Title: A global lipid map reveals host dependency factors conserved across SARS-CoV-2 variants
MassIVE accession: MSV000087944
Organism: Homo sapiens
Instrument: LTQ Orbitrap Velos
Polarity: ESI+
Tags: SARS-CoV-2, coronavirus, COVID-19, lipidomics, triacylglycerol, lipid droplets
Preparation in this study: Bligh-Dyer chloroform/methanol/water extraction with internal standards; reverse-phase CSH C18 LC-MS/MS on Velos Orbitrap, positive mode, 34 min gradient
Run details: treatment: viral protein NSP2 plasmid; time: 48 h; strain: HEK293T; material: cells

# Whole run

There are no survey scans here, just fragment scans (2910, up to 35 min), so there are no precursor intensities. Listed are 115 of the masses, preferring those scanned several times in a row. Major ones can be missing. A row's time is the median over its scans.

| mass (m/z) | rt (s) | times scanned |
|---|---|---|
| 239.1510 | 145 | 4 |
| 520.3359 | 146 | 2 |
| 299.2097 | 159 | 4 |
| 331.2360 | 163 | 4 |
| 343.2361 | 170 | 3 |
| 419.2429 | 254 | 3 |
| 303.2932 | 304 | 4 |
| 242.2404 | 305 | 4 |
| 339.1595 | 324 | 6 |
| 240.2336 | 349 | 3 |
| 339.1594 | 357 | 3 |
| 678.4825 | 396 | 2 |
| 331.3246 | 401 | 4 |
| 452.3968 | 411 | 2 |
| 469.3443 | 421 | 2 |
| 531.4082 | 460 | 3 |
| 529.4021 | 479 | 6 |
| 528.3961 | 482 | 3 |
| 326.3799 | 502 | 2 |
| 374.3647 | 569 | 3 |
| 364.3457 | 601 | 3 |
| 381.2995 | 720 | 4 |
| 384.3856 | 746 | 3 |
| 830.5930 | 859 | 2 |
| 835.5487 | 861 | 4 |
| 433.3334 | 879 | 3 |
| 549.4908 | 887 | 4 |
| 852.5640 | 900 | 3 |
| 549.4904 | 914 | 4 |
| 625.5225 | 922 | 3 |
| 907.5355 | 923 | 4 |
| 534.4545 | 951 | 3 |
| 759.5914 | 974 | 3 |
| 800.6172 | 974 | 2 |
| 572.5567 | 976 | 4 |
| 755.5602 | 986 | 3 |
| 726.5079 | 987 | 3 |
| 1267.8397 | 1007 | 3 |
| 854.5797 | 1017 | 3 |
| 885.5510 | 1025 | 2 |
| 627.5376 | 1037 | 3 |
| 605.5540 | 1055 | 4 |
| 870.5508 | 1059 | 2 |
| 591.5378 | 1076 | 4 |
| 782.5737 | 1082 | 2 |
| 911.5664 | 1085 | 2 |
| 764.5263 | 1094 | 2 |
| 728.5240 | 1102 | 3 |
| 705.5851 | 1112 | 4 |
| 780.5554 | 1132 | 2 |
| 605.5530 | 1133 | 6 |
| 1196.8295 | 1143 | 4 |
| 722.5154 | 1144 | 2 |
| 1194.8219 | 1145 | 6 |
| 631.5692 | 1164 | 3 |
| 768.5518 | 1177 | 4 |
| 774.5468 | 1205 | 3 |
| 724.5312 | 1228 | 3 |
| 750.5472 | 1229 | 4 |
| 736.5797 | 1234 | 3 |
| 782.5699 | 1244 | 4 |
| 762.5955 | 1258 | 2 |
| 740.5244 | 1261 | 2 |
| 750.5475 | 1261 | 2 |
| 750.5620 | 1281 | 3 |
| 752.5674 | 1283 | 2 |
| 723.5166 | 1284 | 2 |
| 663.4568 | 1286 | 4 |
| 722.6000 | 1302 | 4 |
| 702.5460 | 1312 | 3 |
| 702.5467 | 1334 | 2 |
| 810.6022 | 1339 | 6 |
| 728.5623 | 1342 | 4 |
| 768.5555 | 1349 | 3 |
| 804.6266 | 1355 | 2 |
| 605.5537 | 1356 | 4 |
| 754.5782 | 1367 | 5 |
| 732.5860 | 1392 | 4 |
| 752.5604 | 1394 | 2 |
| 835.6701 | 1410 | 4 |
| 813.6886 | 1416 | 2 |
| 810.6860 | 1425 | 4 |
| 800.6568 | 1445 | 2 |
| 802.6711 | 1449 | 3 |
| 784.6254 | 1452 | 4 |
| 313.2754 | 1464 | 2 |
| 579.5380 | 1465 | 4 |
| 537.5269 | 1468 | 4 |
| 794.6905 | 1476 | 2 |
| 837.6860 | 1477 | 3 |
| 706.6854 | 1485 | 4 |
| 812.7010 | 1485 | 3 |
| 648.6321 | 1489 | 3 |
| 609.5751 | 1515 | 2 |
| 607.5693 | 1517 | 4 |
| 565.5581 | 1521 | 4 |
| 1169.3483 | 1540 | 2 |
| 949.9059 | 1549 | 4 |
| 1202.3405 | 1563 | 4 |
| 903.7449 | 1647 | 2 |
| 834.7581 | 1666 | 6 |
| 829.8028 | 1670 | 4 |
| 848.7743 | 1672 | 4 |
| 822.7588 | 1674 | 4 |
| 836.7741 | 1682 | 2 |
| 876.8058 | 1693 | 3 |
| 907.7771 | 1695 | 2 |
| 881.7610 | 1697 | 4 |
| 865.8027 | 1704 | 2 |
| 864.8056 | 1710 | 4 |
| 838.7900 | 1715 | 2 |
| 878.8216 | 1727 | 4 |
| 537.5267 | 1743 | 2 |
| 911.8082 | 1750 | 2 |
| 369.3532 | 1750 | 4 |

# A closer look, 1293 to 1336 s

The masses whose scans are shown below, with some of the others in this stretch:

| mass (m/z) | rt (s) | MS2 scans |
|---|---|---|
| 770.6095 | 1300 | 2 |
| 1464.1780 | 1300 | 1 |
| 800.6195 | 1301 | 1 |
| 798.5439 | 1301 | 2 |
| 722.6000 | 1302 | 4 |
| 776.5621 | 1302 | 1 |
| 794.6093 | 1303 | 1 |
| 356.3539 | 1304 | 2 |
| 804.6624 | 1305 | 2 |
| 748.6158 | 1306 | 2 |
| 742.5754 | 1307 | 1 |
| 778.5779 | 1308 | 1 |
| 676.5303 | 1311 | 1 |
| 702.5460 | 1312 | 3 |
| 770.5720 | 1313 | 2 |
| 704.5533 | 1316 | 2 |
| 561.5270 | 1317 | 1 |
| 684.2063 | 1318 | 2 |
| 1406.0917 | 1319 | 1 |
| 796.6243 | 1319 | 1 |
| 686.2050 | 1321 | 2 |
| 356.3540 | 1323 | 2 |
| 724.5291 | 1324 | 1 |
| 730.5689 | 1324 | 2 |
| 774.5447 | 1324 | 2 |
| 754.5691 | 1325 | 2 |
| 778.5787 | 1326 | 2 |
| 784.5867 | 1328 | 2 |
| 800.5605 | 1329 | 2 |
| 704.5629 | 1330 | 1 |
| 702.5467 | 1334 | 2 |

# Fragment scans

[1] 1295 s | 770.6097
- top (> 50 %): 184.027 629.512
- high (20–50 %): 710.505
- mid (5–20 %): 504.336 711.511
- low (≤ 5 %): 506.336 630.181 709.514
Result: Ion formula probably C44H85NO7P+.

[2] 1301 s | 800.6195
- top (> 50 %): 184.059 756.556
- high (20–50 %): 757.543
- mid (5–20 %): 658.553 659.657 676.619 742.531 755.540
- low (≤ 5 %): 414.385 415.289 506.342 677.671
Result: Ion formula probably C45H87NO8P+. This scan alone may not settle the call.

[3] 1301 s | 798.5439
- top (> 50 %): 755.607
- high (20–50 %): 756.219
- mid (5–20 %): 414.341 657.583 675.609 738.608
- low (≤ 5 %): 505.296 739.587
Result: The ion is C45H78NNaO7P+. This scan alone may not settle the call. Much of the strong signal is not assigned to this ion.

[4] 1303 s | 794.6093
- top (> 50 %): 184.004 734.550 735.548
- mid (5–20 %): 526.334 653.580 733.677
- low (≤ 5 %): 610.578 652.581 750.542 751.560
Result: Ion formula probably C46H85NO7P+. (p = 0.85).
Peaks:
652.581 C40H79NO3P+
734.550 C43H77NO6P+ (C3H8O lost)

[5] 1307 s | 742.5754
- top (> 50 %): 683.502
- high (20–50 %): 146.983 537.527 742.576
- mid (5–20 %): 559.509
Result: Ion C40H82NNaO7P+, likely [M+Na]+ of C40H82NO7P; structure open. (p = 0.95).
Peaks:
146.983 C2H5NaO4P+
537.527 C35H69O3+
559.509 C35H68NaO3+
683.502 C37H73NaO7P+ (C3H9N lost)
742.576 C40H82NNaO7P+ precursor

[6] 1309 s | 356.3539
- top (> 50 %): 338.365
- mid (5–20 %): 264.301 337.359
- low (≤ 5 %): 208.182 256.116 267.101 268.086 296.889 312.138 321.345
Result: The ion is C22H46NO2+. Much of the strong signal is not assigned to this ion.

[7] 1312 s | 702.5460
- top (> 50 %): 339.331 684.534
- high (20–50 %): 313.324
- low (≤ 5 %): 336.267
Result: The ion is C39H77NO7P+. This scan alone may not settle the call. Much of the strong signal is not assigned to this ion.

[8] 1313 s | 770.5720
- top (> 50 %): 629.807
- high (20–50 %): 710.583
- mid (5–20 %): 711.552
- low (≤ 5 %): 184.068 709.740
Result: Ion formula probably C43H81NO8P+. Much of the strong signal is not assigned to this ion.

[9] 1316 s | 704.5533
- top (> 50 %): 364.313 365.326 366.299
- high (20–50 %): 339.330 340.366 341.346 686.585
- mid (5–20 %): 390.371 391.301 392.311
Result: Ion formula probably C39H77NO7P+. What was isolated is the M+2 isotope of that ion.

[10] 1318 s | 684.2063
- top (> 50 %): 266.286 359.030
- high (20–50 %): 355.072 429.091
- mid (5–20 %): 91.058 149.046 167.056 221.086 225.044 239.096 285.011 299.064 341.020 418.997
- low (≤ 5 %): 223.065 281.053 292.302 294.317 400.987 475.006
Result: Likely siloxane background ion. (p = 0.95)

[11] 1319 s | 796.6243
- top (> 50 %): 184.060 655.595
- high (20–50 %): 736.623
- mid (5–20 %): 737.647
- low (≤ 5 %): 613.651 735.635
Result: Ion formula probably C46H87NO7P+. This scan alone may not settle the call.

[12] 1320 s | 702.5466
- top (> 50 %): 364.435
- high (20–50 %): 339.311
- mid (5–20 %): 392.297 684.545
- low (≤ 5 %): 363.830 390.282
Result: Ion formula probably C39H77NO7P+. This scan alone may not settle the call. Much of the strong signal is not assigned to this ion.

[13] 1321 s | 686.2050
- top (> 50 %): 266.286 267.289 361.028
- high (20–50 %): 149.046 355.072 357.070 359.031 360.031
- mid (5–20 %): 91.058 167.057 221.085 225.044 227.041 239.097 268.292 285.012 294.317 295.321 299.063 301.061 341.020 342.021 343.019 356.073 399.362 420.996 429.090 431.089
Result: Likely siloxane background ion. (p = 0.95)

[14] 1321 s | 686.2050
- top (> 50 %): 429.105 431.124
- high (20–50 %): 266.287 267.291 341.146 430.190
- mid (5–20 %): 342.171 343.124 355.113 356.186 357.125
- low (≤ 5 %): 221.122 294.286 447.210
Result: Likely siloxane background ion. This scan alone may not settle the call. (p = 0.93)

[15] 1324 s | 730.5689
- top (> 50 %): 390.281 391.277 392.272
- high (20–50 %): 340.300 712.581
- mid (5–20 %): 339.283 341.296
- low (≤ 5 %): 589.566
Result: Tentatively the lipid PE O-36:3 (C41H78NO7P, [M+H]+). What was isolated is the M+2 isotope of that ion. (p = 0.56)

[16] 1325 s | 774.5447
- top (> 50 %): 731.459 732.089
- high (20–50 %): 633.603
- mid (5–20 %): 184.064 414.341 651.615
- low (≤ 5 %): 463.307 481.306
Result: Ion formula probably C43H78NNaO7P+. This scan alone may not settle the call. Much of the strong signal is not assigned to this ion.

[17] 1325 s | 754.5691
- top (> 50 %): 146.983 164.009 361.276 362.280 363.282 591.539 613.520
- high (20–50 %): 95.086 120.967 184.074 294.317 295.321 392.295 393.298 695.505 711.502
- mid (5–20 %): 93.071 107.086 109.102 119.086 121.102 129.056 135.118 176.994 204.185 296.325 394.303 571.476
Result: Low-mass fragments fit 135.118 C10H15+, 129.056 C6H9O3+, 121.102 C9H13+, 119.086 C9H11+, 109.102 C8H13+, 107.086 C8H11+, 95.086 C7H11+, 93.071 C7H9+.

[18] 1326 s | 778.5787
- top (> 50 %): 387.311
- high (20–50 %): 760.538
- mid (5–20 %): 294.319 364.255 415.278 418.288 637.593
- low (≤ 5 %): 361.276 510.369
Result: Ion formula probably C45H81NO7P+.

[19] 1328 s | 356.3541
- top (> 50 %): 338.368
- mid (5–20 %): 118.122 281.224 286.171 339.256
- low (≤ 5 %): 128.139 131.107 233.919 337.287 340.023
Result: Ion formula probably C22H46NO2+. Much of the strong signal is not assigned to this ion.

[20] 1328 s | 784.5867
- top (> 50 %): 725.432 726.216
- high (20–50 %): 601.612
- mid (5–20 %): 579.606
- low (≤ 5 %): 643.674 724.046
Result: Ion formula probably C42H84NNaO8P+. This scan alone may not settle the call. Much of the strong signal is not assigned to this ion.

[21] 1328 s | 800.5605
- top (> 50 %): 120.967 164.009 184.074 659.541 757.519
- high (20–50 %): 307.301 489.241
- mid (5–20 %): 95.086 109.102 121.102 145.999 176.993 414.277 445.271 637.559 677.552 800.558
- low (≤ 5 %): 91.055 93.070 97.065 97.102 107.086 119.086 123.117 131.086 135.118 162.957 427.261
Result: Ion formula probably C45H80NNaO7P+. (p = 0.74).
Peaks:
95.086 C7H11+
97.065 C6H9O+
109.102 C8H13+
121.102 C9H13+
135.118 C10H15+
145.999 C2H6NNaO3P+
164.009 C2H8NNaO4P+
176.993 C3H7NaO5P+
307.301 C21H39O+
414.277 C20H42NNaO4P+
445.271 C21H43NaO6P+
489.241 C25H39NaO6P+
637.559 C43H73O3+
757.519 C43H75NaO7P+ (C2H5N lost)
800.558 C45H80NNaO7P+ precursor

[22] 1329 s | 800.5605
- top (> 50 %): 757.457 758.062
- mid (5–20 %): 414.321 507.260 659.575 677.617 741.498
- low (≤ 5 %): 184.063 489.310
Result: Ion formula probably C45H80NNaO7P+. This scan alone may not settle the call. Much of the strong signal is not assigned to this ion.

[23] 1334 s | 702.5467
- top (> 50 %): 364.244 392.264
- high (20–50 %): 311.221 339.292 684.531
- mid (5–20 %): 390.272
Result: The ion is C39H77NO7P+. This scan alone may not settle the call.

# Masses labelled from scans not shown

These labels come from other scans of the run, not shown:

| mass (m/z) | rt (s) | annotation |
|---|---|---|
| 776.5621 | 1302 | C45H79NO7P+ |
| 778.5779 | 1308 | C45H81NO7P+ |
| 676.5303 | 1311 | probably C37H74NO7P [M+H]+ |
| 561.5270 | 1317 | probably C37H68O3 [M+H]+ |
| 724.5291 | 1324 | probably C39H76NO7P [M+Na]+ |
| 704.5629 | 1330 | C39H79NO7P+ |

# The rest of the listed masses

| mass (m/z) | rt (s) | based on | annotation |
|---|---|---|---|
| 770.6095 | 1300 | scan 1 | tentatively C44H85NO7P+ |
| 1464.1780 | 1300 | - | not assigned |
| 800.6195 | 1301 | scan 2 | tentatively C45H87NO8P+ |
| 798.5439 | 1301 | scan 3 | probably C45H78NNaO7P+ (the spectrum may be mixed) |
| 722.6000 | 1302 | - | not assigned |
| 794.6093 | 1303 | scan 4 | tentatively C46H85NO7P+ |
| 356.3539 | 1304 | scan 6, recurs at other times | probably C22H46NO2+ (the spectrum may be mixed) (perhaps background, or a peak's tail) |
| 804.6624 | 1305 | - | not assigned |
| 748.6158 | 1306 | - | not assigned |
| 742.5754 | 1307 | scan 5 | probably C40H82NO7P [M+Na]+ |
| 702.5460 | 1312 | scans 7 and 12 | probably C39H77NO7P+ (the spectrum may be mixed) |
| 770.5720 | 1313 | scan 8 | tentatively C43H81NO8P+ (the spectrum may be mixed) |
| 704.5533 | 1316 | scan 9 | perhaps an isotope peak of C39H77NO7P+ |
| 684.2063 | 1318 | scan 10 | probably a siloxane background ion |
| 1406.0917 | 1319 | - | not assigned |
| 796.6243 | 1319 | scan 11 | tentatively C46H87NO7P+ |
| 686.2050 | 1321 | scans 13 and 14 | probably a siloxane background ion |
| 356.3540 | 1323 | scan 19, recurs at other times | tentatively C22H46NO2+ (the spectrum may be mixed) (perhaps background, or a peak's tail) |
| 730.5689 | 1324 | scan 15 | perhaps an isotope peak of C41H79NO7P+ |
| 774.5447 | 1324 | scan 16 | tentatively C43H78NNaO7P+ (the spectrum may be mixed) |
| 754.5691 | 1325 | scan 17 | not assigned |
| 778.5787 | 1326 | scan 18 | tentatively C45H81NO7P+ |
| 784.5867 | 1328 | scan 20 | tentatively C42H84NNaO8P+ (the spectrum may be mixed) |
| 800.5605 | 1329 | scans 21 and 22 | tentatively C45H80NNaO7P+ |
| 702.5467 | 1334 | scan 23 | probably C39H77NO7P+ |